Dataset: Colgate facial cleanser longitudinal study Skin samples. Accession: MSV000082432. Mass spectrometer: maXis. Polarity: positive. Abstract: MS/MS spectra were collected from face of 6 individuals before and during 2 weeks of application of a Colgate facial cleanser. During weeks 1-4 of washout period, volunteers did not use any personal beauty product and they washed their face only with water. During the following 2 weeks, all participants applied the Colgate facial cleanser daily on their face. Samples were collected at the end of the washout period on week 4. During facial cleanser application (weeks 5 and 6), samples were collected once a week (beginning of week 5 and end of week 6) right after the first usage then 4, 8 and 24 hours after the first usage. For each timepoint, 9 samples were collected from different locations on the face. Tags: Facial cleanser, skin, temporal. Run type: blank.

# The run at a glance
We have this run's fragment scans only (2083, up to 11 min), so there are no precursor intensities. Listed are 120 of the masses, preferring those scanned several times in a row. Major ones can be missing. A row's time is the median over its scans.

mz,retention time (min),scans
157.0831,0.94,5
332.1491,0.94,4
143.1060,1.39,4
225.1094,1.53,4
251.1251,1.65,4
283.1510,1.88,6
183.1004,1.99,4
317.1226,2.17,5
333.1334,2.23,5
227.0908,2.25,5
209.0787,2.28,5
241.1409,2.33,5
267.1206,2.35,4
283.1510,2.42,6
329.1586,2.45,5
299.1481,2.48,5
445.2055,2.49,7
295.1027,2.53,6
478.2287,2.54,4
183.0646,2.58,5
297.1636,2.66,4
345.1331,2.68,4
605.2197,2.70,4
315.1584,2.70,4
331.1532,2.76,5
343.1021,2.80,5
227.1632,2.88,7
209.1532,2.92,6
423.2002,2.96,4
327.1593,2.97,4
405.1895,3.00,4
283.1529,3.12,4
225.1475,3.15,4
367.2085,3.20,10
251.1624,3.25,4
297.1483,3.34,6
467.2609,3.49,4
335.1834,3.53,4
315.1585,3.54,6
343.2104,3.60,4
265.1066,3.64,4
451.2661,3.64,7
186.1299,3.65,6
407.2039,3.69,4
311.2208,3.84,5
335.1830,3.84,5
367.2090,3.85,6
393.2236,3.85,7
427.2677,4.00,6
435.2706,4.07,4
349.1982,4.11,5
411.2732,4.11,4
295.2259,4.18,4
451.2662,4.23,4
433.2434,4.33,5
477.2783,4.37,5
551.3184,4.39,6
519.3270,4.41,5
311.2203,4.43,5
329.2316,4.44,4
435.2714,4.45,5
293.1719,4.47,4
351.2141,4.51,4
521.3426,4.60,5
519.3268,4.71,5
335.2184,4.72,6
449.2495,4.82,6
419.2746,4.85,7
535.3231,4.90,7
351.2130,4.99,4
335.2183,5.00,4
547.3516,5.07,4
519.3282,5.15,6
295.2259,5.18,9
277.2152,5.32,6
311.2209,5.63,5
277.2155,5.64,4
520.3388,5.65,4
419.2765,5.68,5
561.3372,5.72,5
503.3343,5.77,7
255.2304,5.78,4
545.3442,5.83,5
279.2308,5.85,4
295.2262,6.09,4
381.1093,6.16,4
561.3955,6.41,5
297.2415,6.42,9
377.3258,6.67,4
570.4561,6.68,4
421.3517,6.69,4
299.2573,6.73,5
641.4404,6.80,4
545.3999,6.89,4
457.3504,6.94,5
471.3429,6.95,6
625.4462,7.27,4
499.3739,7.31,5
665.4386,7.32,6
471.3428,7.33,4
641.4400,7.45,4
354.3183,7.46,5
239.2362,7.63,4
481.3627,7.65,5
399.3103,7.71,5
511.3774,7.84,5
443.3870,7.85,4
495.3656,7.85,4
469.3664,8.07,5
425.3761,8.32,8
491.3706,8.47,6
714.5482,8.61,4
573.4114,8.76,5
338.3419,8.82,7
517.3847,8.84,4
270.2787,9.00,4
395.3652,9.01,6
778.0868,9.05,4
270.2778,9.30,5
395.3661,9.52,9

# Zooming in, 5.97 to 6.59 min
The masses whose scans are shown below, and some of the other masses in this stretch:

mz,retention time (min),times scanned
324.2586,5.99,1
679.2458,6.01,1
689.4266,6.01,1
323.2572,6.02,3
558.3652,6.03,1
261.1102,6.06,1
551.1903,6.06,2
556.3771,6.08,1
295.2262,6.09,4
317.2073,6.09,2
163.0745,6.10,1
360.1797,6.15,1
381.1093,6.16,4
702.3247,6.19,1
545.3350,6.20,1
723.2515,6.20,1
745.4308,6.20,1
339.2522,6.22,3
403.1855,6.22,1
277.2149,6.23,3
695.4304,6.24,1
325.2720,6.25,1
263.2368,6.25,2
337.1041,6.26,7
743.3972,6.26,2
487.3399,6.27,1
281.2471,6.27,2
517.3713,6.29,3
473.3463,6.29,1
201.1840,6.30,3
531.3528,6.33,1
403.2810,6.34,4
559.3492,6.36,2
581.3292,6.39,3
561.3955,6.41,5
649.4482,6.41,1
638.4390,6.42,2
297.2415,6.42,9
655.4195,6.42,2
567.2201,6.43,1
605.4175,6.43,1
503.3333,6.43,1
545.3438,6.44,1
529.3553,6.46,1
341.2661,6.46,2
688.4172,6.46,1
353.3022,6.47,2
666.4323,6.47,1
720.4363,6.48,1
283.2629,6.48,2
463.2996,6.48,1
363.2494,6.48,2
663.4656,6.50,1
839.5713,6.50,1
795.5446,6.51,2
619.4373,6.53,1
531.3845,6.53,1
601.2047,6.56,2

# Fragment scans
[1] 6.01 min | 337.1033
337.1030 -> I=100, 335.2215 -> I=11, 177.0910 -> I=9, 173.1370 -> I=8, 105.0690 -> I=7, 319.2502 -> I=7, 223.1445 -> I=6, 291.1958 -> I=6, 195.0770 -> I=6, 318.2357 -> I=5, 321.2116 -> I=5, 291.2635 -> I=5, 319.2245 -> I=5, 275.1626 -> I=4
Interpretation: Tentative composition C18H18NaO5+. Another ion of the same compound would help confirm this.

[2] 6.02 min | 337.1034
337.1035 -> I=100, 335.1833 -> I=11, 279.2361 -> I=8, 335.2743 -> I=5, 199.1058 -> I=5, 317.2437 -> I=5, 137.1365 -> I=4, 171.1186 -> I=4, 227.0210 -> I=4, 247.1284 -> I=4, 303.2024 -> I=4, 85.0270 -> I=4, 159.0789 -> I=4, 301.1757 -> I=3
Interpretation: Composition C18H18NaO5+; not identified further. Another ion of the same compound would help confirm this.

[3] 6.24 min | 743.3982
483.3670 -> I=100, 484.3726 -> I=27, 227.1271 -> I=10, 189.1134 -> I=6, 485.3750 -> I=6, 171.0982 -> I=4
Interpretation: Tentatively the lipid PI 25:1;O2 (C34H63O15P, [M+H]+).
Annotated peaks:
- 483.3670: C28H51O6+
- 227.1271: C12H19O4+
- 189.1134: C9H17O4+

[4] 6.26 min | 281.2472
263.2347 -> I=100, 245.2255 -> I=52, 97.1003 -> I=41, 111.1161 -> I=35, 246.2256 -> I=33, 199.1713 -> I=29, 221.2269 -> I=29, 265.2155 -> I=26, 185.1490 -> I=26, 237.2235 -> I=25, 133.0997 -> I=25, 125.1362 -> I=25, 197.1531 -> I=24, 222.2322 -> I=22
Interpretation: Composition C18H33O2+; not identified further.
Annotated peaks:
- 265.2155: C17H29O2+ (loss of CH4)
- 263.2347: C18H31O+ (loss of H2O)
- 245.2255: C18H29+ (loss of 2 H2O)
- 221.2269: C16H29+ (loss of C2H4O2)
- 197.1531: C12H21O2+ (loss of C6H12)
- 133.0997: C10H13+
- 111.1161: C8H15+
- 97.1003: C7H13+

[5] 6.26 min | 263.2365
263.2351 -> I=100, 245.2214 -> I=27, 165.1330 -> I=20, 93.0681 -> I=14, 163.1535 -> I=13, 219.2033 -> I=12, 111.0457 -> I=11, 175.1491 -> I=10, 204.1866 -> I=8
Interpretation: Composition C18H31O+; not identified further. A better scan would help confirm this.

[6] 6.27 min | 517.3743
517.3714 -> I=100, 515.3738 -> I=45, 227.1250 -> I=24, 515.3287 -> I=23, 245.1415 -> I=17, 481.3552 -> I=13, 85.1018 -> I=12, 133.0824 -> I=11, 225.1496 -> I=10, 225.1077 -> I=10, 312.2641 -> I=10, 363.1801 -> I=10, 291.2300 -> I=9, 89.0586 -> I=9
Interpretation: Mass differences fit 2 H2O to 481.3552. Low-mass fragments fit 89.0586 C4H9O2+, 85.1018 C6H13+.

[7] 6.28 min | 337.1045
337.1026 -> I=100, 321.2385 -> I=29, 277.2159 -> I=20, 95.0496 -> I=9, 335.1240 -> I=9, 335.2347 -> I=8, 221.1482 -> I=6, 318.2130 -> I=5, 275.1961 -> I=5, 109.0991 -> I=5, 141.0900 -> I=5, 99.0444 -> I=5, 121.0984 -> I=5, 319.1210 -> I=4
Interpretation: Composition C18H18NaO5+; not identified further. Another ion of the same compound would help confirm this.

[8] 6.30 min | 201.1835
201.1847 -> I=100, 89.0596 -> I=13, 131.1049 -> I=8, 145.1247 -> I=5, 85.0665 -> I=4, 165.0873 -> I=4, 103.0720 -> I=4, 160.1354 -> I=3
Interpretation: Ion C12H25O2+, likely [M+H]+ of C12H24O2; structure open.

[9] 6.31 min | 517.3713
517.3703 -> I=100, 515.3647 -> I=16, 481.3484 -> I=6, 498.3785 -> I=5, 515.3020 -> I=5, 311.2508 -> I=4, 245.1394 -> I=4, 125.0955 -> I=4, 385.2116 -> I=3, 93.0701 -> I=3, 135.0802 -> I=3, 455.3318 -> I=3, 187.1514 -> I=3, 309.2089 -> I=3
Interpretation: Tentative composition C26H54NaO8+. Another ion of the same compound would help confirm this.

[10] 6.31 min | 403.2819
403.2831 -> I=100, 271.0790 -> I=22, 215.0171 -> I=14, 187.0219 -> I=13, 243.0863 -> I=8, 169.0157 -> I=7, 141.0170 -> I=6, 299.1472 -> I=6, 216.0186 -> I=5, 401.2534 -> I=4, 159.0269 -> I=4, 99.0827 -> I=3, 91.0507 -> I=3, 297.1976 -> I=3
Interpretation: Unassigned.

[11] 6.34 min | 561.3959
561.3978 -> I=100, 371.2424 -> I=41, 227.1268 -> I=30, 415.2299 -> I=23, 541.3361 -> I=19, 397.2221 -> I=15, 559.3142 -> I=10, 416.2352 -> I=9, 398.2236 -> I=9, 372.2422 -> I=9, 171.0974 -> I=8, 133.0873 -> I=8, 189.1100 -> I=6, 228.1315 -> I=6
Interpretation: Tentative composition C28H58NaO9+. Another ion of the same compound would help confirm this.

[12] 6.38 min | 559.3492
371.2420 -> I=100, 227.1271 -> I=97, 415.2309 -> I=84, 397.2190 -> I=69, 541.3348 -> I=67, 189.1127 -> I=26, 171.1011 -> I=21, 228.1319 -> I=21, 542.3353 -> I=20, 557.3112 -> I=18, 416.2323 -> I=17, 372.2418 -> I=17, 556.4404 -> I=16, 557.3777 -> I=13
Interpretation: Tentative composition C29H51O10+.
Annotated peaks:
- 541.3348: C29H49O9+ (loss of H2O)
- 415.2309: C21H35O8+
- 397.2190: C21H33O7+
- 371.2420: C20H35O6+
- 227.1271: C12H19O4+
- 189.1127: C9H17O4+
- 171.1011: C9H15O3+

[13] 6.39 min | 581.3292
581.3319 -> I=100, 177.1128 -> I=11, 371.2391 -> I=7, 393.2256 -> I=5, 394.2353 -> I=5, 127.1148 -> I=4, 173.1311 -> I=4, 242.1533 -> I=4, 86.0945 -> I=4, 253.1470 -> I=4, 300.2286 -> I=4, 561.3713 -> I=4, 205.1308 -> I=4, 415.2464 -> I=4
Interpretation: Not annotated.

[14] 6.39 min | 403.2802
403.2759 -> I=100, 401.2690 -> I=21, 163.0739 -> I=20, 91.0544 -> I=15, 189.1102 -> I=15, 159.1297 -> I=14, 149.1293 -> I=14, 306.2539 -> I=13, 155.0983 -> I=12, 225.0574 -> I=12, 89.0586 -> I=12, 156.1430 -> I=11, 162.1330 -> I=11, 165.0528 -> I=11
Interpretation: Low-mass fragments fit 91.0544 C7H7+, 89.0586 C4H9O2+.

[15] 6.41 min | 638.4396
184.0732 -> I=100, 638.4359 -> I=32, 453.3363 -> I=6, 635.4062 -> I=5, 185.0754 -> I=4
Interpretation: Tentatively the lipid PS O-26:0 (C32H64NO9P, [M+H]+).
Annotated peaks:
- 638.4359: C32H65NO9P+ precursor
- 453.3363: C23H50O6P+
- 184.0732: C5H15NO4P+

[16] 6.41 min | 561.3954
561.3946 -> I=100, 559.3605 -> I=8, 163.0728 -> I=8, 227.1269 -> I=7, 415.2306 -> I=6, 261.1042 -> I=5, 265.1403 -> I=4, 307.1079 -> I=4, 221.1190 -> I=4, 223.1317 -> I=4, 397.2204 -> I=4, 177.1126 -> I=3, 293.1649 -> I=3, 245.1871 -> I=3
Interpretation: Composition C28H58NaO9+; not identified further. Another ion of the same compound would help confirm this.

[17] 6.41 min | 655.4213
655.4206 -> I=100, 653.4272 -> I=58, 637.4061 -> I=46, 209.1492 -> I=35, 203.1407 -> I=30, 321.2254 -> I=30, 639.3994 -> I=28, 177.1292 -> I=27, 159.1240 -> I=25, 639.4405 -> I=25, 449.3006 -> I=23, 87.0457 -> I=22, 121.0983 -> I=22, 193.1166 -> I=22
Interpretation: No confident match or formula.

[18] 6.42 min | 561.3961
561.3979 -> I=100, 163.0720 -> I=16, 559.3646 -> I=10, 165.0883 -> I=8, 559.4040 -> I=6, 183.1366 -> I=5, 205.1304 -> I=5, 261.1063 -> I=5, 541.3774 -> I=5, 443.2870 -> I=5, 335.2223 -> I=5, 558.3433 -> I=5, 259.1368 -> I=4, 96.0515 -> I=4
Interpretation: Tentative composition C28H58NaO9+. Another ion of the same compound would help confirm this.

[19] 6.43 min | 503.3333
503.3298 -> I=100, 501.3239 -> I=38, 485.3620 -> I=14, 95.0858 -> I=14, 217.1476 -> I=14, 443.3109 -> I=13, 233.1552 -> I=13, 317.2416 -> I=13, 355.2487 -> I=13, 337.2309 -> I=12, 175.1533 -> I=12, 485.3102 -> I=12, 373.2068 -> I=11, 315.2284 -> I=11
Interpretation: Mass differences fit C2H4O2 to 443.3109. Low-mass fragments fit 95.0858 C7H11+.

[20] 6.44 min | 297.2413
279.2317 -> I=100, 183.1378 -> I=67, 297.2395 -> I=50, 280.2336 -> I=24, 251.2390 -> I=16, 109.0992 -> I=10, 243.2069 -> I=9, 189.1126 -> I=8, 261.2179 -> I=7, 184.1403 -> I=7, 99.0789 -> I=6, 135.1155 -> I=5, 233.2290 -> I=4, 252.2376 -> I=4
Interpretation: Ion C18H33O3+, likely [M+H]+ of C18H32O3; structure open.
Annotated peaks:
- 279.2317: C18H31O2+ (loss of H2O)
- 183.1378: C11H19O2+
- 135.1155: C10H15+

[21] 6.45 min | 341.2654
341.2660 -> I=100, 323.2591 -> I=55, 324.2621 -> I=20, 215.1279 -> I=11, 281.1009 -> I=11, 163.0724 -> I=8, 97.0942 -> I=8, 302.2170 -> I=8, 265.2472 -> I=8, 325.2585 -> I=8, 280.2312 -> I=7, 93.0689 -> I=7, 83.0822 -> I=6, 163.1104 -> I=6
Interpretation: Tentative composition C20H37O4+. A better scan would help confirm this.

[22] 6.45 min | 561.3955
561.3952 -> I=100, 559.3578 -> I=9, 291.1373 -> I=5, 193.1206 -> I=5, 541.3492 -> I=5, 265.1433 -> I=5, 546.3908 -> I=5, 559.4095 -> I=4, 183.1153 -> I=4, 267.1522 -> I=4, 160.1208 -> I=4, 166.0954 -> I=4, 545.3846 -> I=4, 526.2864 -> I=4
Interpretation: Composition C28H58NaO9+; not identified further. Another ion of the same compound would help confirm this.

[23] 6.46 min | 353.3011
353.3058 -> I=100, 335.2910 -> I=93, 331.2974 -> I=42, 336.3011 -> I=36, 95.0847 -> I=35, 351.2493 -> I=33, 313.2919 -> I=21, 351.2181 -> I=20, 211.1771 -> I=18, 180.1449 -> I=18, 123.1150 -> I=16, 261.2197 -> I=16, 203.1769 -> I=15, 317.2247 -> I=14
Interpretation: Tentative composition C22H41O3+. A better scan would help confirm this.

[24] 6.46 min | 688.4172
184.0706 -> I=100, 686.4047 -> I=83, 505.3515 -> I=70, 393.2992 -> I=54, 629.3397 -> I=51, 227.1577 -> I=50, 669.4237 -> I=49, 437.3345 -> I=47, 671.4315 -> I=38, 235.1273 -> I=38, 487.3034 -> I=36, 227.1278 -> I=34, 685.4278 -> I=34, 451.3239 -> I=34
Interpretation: Tentative composition C33H64NNaO10P+. Another ion of the same compound would help confirm this.
Annotated peaks:
- 629.3397: C30H55NaO10P+ (loss of C3H9N)
- 487.3034: C22H48O9P+
- 227.1278: C12H19O4+

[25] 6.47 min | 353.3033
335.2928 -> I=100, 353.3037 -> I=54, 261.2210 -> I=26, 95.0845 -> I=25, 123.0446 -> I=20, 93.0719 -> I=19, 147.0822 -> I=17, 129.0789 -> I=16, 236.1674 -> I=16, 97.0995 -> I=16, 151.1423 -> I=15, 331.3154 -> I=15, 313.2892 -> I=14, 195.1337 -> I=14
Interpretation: Tentative composition C22H41O3+.

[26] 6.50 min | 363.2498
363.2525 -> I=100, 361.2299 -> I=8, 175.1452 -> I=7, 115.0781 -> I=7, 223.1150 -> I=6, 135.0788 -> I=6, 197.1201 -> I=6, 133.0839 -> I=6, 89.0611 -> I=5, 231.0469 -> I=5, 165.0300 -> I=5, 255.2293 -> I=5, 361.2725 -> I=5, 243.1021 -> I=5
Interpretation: Tentative composition C20H36NaO4+. A better scan would help confirm this.

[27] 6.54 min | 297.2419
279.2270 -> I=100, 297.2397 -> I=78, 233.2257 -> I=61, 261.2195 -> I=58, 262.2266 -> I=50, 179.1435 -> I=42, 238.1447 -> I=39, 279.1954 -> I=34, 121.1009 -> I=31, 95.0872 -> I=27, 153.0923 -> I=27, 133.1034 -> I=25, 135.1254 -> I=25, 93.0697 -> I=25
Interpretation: Composition C18H33O3+; not identified further.

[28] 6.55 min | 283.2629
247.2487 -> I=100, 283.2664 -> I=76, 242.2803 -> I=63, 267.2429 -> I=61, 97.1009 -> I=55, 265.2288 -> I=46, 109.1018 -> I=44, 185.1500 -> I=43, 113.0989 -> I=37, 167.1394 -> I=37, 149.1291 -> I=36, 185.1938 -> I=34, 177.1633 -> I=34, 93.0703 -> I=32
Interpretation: Low-mass fragments fit 109.1018 C8H13+, 97.1009 C7H13+.

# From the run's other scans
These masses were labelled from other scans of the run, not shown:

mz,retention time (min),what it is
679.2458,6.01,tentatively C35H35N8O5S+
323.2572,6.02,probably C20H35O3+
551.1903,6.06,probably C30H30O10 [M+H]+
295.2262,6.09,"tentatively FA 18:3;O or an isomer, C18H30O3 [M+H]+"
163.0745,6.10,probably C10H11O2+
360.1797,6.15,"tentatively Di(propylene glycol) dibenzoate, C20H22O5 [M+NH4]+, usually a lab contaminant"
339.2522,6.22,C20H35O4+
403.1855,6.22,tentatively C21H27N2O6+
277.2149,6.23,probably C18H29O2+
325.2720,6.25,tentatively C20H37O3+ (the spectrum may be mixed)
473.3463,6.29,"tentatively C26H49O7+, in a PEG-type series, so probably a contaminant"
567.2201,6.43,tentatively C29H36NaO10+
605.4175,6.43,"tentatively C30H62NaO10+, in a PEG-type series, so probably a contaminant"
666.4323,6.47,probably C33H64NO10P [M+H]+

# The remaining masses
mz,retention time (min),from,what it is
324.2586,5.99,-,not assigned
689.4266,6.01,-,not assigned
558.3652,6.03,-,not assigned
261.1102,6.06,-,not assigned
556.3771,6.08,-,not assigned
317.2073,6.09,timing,probably [M+Na]+ of the molecule that gives 295.2262 (tentatively FA 18:3;O or an isomer)
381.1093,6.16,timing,"probably [M+K]+ of the molecule that gives 360.1797 (tentatively Di(propylene glycol) dibenzoate), usually a lab contaminant"
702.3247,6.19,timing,"probably [2M+NH4]+ of the molecule that gives 360.1797 (tentatively Di(propylene glycol) dibenzoate), usually a lab contaminant"
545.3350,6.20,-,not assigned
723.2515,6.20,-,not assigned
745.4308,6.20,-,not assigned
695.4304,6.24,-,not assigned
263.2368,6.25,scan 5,probably C18H31O+
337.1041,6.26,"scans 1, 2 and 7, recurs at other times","tentatively C18H18NaO5+ (perhaps background, or a peak's tail)"
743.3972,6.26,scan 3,"tentatively PI 25:1;O2, C34H63O15P [M+H]+"
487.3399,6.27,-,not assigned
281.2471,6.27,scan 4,C18H33O2+
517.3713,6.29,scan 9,"tentatively C26H54NaO8+, in a PEG-type series, so probably a contaminant"
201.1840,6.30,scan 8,probably C12H24O2 [M+H]+
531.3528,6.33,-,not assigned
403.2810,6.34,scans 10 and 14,not assigned
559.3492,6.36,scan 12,tentatively C29H51O10+
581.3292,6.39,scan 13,not assigned
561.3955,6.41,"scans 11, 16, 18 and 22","tentatively C28H58NaO9+, in a PEG-type series, so probably a contaminant"
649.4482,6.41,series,"likely a PEG-type polymer or detergent, in a series with steps of C2H4O"
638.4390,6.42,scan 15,"tentatively PS O-26:0, C32H64NO9P [M+H]+"
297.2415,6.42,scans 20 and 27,probably C18H32O3 [M+H]+
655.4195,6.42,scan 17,not assigned
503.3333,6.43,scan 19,not assigned
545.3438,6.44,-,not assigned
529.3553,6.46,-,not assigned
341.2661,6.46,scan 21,tentatively C20H37O4+
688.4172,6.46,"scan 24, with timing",probably [M+Na]+ of the molecule that gives 666.4323 (C33H64NO10P)
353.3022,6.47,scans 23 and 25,tentatively C22H41O3+
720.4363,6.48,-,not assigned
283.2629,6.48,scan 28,not assigned
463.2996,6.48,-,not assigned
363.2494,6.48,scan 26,tentatively C20H36NaO4+
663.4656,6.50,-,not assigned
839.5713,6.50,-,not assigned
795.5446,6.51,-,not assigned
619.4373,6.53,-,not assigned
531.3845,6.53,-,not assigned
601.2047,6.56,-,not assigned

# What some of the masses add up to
- At 6.09 min, 2 masses probably come from one molecule, tentatively FA 18:3;O or an isomer (C18H30O3): 295.2262 [M+H]+ and 317.2073 [M+Na]+.
- At 6.15 min, 3 masses probably come from one molecule, tentatively Di(propylene glycol) dibenzoate (C20H22O5), usually a lab contaminant: 360.1797 [M+NH4]+, 381.1093 [M+K]+ and 702.3247 [2M+NH4]+.
- At 6.47 min, 2 masses probably come from one molecule, C33H64NO10P: 666.4323 [M+H]+ and 688.4172 [M+Na]+.